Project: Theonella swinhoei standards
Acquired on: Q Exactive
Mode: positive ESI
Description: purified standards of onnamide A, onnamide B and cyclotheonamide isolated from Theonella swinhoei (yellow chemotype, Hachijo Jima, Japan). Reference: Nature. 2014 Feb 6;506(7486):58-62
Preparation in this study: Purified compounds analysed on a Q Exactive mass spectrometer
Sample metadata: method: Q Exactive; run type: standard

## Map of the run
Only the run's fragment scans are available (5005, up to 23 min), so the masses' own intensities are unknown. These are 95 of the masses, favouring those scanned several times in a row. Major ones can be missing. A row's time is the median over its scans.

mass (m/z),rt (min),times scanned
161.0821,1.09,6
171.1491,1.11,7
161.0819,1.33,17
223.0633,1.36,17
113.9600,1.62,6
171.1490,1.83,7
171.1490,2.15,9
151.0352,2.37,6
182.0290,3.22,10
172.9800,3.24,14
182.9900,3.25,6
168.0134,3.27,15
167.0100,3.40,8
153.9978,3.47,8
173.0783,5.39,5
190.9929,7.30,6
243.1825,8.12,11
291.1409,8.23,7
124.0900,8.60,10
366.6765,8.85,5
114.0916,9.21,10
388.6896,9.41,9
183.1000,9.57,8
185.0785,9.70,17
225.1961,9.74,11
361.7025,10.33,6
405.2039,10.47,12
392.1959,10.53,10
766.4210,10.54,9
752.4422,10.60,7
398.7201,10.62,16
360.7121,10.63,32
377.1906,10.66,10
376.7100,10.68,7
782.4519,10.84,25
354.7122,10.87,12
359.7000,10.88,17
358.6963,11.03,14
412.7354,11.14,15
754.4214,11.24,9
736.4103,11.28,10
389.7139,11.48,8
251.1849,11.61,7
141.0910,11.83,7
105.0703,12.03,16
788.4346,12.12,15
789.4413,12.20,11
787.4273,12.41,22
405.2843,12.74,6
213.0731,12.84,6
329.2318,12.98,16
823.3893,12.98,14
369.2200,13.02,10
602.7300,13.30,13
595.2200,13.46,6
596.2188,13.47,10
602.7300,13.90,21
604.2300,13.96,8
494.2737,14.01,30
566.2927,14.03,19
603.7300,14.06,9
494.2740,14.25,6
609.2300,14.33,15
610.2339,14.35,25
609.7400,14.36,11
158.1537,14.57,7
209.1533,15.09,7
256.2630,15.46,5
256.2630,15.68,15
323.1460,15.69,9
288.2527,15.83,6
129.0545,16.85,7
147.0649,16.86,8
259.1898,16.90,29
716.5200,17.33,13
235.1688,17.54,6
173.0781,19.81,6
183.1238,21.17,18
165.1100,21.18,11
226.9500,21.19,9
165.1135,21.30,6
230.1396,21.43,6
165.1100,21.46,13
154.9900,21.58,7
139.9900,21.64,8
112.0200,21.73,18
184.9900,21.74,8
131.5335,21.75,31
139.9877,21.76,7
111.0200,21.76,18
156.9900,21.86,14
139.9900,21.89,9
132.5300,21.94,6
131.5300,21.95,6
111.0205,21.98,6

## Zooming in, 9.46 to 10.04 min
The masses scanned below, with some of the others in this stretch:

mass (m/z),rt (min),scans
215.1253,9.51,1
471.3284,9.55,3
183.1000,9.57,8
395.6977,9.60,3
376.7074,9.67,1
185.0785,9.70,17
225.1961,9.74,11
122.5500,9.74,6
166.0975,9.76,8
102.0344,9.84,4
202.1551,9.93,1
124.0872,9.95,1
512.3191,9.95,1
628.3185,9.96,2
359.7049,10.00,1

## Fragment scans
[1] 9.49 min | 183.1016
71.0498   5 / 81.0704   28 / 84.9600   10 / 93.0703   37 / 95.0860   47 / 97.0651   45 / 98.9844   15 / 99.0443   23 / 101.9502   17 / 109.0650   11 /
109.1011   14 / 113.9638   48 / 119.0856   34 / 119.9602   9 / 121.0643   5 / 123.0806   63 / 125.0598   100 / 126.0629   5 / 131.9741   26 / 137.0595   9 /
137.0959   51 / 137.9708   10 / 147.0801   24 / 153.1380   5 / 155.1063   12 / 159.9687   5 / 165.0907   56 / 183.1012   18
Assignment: Ion formula C10H15O3+; adduct and structure open. Estimated probability 1.00.
Assigned peaks:
  71.0498 C4H7O+
  81.0704 C6H9+
  93.0703 C7H9+
  95.0860 C7H11+
  97.0651 C6H9O+
  99.0443 C5H7O2+
  109.0650 C7H9O+
  109.1011 C8H13+
  119.0856 C9H11+
  121.0643 C8H9O+
  123.0806 C8H11O+
  125.0598 C7H9O2+
  137.0595 C8H9O2+
  137.0959 C9H13O+
  147.0801 C10H11O+
  155.1063 C9H15O2+
  165.0907 C10H13O2+
  183.1012 C10H15O3+ (precursor)

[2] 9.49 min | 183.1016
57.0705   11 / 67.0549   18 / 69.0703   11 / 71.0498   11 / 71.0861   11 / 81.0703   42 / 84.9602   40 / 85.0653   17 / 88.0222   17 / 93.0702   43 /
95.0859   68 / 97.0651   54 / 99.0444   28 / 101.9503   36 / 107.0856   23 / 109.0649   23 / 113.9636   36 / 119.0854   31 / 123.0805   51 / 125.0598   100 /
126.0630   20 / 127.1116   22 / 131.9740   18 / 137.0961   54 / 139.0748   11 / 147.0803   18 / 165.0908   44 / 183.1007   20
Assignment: Ion C10H15O3+, likely [M+H]+ of C10H14O3; structure open. Estimated probability 0.92.
Assigned peaks:
  57.0705 C4H9+
  67.0549 C5H7+
  69.0703 C5H9+
  71.0498 C4H7O+
  71.0861 C5H11+
  81.0703 C6H9+
  85.0653 C5H9O+
  93.0702 C7H9+
  95.0859 C7H11+
  97.0651 C6H9O+
  99.0444 C5H7O2+
  107.0856 C8H11+
  109.0649 C7H9O+
  119.0854 C9H11+
  123.0805 C8H11O+
  125.0598 C7H9O2+
  127.1116 C8H15O+
  137.0961 C9H13O+
  139.0748 C8H11O2+
  147.0803 C10H11O+
  165.0908 C10H13O2+
  183.1007 C10H15O3+ (precursor)

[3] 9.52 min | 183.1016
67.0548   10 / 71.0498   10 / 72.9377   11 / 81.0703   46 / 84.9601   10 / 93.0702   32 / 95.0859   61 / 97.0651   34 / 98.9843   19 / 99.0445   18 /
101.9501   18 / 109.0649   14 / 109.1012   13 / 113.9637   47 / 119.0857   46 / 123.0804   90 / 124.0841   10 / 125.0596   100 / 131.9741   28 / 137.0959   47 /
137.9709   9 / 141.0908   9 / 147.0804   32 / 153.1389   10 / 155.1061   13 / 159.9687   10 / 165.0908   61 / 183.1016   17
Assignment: Ion formula C10H15O3+; adduct and structure open. Estimated probability 1.00.
Assigned peaks:
  67.0548 C5H7+
  71.0498 C4H7O+
  81.0703 C6H9+
  93.0702 C7H9+
  95.0859 C7H11+
  97.0651 C6H9O+
  99.0445 C5H7O2+
  109.0649 C7H9O+
  109.1012 C8H13+
  119.0857 C9H11+
  123.0804 C8H11O+
  125.0596 C7H9O2+
  137.0959 C9H13O+
  141.0908 C8H13O2+
  147.0804 C10H11O+
  155.1061 C9H15O2+
  165.0908 C10H13O2+
  183.1016 C10H15O3+ (precursor)

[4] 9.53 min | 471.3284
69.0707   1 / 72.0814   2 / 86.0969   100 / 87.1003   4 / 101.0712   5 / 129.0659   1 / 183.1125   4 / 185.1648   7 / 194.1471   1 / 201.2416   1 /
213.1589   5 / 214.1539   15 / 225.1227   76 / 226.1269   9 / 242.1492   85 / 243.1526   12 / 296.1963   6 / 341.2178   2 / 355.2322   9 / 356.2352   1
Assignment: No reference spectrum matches. No formula scored well. Small ions: 101.0712 C4H9N2O+, 86.0969 C5H12N+. Often a marker: 86.0969 (leucine or isoleucine immonium); isomers are possible.

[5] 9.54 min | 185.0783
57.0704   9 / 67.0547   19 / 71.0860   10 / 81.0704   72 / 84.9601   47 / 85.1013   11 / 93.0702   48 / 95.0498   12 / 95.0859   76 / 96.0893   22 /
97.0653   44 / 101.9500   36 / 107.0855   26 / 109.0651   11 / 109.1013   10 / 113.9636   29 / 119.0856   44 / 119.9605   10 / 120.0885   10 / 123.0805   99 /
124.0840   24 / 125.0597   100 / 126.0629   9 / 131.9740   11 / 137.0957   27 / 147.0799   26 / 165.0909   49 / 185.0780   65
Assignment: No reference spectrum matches. No formula scored well. Small ions: 85.1013 C6H13+, 71.0860 C5H11+, 57.0704 C4H9+.

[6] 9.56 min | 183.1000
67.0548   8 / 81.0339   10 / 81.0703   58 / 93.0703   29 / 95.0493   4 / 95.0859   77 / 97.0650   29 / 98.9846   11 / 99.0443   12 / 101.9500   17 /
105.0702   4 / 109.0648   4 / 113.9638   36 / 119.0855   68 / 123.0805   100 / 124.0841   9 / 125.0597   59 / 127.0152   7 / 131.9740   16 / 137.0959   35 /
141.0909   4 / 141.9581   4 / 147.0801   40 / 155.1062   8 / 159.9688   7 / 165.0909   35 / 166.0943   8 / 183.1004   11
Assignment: Ion formula C10H15O3+; adduct and structure open. Estimated probability 1.00.
Assigned peaks:
  67.0548 C5H7+
  81.0339 C5H5O+
  81.0703 C6H9+
  93.0703 C7H9+
  95.0493 C6H7O+
  95.0859 C7H11+
  97.0650 C6H9O+
  99.0443 C5H7O2+
  105.0702 C8H9+
  109.0648 C7H9O+
  119.0855 C9H11+
  123.0805 C8H11O+
  125.0597 C7H9O2+
  137.0959 C9H13O+
  141.0909 C8H13O2+
  147.0801 C10H11O+
  155.1062 C9H15O2+
  165.0909 C10H13O2+
  183.1004 C10H15O3+ (precursor)

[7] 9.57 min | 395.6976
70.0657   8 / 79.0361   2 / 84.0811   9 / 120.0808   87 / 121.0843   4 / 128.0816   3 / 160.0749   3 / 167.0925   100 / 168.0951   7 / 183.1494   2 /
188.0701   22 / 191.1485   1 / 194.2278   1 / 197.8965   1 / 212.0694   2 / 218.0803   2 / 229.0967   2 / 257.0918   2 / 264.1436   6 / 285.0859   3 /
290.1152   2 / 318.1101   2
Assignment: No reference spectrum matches. No formula scored well. Small ions: 120.0808 C8H10N+, 84.0811 C5H10N+, 70.0657 C4H8N+. Often a marker: 120.0808 (phenylalanine immonium); isomers are possible.

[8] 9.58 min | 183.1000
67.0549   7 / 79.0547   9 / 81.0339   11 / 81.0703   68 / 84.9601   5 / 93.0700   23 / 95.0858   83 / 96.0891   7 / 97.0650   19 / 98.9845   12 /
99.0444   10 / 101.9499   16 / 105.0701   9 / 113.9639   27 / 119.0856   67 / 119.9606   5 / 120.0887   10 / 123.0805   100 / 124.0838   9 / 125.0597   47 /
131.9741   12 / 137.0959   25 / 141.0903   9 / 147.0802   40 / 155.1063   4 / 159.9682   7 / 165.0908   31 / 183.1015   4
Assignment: Ion formula C10H15O3+; adduct and structure open. Estimated probability 1.00.
Assigned peaks:
  67.0549 C5H7+
  79.0547 C6H7+
  81.0339 C5H5O+
  81.0703 C6H9+
  93.0700 C7H9+
  95.0858 C7H11+
  97.0650 C6H9O+
  99.0444 C5H7O2+
  105.0701 C8H9+
  119.0856 C9H11+
  123.0805 C8H11O+
  125.0597 C7H9O2+
  137.0959 C9H13O+
  147.0802 C10H11O+
  165.0908 C10H13O2+
  183.1015 C10H15O3+ (precursor)

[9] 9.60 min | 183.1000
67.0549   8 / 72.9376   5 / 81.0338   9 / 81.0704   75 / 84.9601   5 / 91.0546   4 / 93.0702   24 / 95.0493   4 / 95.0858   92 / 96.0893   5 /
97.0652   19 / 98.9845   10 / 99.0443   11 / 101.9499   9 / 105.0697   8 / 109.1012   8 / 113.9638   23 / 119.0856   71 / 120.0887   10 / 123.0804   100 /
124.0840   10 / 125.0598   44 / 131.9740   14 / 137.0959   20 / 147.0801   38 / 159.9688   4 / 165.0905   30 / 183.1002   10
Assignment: Ion formula C10H15O3+; adduct and structure open. Estimated probability 1.00.
Assigned peaks:
  67.0549 C5H7+
  81.0338 C5H5O+
  81.0704 C6H9+
  91.0546 C7H7+
  93.0702 C7H9+
  95.0493 C6H7O+
  95.0858 C7H11+
  97.0652 C6H9O+
  99.0443 C5H7O2+
  105.0697 C8H9+
  109.1012 C8H13+
  119.0856 C9H11+
  123.0804 C8H11O+
  125.0598 C7H9O2+
  137.0959 C9H13O+
  147.0801 C10H11O+
  165.0905 C10H13O2+
  183.1002 C10H15O3+ (precursor)

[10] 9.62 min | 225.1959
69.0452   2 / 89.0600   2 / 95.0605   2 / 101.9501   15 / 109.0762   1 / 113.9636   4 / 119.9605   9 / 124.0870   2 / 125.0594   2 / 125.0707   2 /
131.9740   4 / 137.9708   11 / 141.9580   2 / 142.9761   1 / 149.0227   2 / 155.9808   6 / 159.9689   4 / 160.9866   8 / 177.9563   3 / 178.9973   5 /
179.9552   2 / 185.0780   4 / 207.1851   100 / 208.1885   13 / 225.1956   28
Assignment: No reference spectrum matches. Ranked ion formulas (unconfirmed): C13H25N2O+ 0.73. If right, neutral C13H24N2O, [M+H]+.

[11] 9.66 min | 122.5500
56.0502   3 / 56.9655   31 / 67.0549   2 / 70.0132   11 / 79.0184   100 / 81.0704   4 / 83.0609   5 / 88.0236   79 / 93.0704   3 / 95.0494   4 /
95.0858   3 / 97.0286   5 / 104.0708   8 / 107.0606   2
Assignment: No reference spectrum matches. No formula scored well.

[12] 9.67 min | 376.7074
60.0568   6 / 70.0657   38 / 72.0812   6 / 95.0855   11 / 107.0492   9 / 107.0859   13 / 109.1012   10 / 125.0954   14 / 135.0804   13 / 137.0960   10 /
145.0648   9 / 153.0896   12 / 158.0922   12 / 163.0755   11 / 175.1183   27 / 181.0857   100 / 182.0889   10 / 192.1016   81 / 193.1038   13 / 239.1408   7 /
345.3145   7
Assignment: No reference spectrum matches. No formula scored well. Small ions: 158.0922 C6H12N3O2+, 109.1012 C8H13+, 107.0859 C8H11+, 107.0492 C7H7O+, 95.0855 C7H11+, 72.0812 C4H10N+, 70.0657 C4H8N+. Often a marker: 70.0657 (proline immonium); isomers are possible.

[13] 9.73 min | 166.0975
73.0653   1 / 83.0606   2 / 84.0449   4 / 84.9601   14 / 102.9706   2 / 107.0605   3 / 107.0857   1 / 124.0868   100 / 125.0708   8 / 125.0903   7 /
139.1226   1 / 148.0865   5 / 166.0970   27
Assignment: Ion C8H12N3O+, likely [M+H]+ of C8H11N3O; structure open. Estimated probability 0.98.
Chance of each structure for C8H11N3O [M+H]+:
  N-(4,6-dimethylpyrimidin-2-yl)acetamide, CC(=O)Nc1nc(C)cc(C)n1 0.05
  N-(2,5-dimethylpyrimidin-4-yl)acetamide, CC(=O)Nc1nc(C)ncc1C (in silico) 0.05
  something else 0.90
Assigned peaks:
  84.0449 C4H6NO+
  124.0868 C6H10N3+
  125.0708 C6H9N2O+
  148.0865 C8H10N3+
  166.0970 C8H12N3O+ (precursor)

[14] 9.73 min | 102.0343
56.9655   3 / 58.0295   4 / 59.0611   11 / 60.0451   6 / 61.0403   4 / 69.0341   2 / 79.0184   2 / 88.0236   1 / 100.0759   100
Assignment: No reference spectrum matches. No formula scored well.

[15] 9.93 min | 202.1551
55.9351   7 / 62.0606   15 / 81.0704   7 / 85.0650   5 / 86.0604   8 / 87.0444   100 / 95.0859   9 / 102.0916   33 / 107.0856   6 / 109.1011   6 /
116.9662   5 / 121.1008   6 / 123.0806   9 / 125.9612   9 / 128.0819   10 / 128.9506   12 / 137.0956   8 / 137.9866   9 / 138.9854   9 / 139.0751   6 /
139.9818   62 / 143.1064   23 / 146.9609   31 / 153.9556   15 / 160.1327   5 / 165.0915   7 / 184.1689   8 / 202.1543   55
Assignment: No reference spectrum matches. No formula scored well. Small ions: 128.0819 C5H10N3O+, 121.1008 C9H13+, 109.1011 C8H13+, 107.0856 C8H11+, 102.0916 C5H12NO+, 95.0859 C7H11+, 87.0444 C4H7O2+, 86.0604 C4H8NO+, 85.0650 C5H9O+, 81.0704 C6H9+, 62.0606 C2H8NO+.

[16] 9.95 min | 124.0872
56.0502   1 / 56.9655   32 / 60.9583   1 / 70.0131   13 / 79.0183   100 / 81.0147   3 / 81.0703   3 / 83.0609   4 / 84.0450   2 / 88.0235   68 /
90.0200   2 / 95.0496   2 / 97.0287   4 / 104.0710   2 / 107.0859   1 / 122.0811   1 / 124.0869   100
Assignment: Ion formula C6H10N3+; adduct and structure open. May be an in-source fragment. Some main peaks are unassigned, so the spectrum may be mixed.

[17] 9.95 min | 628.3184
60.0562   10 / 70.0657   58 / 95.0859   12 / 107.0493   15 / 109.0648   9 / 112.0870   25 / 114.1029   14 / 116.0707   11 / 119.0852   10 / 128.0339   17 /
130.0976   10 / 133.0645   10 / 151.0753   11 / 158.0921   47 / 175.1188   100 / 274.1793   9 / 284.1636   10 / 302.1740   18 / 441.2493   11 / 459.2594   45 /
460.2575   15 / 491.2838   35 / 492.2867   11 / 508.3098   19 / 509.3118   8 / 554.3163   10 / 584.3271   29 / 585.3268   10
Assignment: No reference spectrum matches. No formula scored well. Small ions: 158.0921 C6H12N3O2+, 130.0976 C5H12N3O+, 128.0339 C5H6NO3+, 119.0852 C9H11+, 116.0707 C5H10NO2+, 114.1029 C5H12N3+, 112.0870 C5H10N3+, 107.0493 C7H7O+, 95.0859 C7H11+, 70.0657 C4H8N+. Often a marker: 70.0657 (proline immonium); isomers are possible.

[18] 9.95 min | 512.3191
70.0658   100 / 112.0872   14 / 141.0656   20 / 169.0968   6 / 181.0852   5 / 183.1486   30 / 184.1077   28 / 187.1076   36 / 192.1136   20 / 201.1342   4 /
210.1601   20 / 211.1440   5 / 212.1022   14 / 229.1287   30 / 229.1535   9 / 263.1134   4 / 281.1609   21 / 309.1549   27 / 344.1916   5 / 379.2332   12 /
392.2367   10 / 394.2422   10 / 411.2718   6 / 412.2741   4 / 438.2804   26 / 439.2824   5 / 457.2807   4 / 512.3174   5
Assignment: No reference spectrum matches. No formula scored well. Small ions: 141.0656 C6H9N2O2+, 112.0872 C5H10N3+, 70.0658 C4H8N+. Often a marker: 70.0658 (proline immonium); isomers are possible.

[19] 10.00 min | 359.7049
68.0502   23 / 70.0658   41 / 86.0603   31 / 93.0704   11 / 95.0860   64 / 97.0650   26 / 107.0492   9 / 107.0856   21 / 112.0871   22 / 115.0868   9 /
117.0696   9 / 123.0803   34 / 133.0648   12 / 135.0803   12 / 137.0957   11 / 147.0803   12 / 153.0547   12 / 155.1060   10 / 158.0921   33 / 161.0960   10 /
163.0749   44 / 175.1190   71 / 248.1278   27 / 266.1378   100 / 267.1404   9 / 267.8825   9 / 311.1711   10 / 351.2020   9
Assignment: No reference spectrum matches. No formula scored well. Small ions: 158.0921 C6H12N3O2+, 117.0696 C9H9+, 115.0868 C5H11N2O+, 112.0871 C5H10N3+, 107.0856 C8H11+, 107.0492 C7H7O+, 97.0650 C6H9O+, 95.0860 C7H11+, 93.0704 C7H9+, 86.0603 C4H8NO+, 70.0658 C4H8N+, 68.0502 C4H6N+. Often a marker: 70.0658 (proline immonium); isomers are possible.

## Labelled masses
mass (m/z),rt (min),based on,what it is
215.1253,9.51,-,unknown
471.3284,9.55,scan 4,unknown
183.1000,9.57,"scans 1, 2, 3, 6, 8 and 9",probably C10H14O3 [M+H]+
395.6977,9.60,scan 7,unknown
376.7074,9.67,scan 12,unknown
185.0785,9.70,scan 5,unknown
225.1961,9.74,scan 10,unknown
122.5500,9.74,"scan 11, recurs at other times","unknown (perhaps background, or a peak's tail)"
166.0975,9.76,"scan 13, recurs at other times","probably C8H11N3O [M+H]+ (perhaps background, or a peak's tail)"
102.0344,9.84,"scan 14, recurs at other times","unknown (perhaps background, or a peak's tail)"
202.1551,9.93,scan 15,unknown
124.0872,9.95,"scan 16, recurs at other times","probably C6H10N3+ (the spectrum may be mixed) (perhaps background, or a peak's tail)"
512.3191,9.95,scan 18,unknown
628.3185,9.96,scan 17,unknown
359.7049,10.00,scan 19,unknown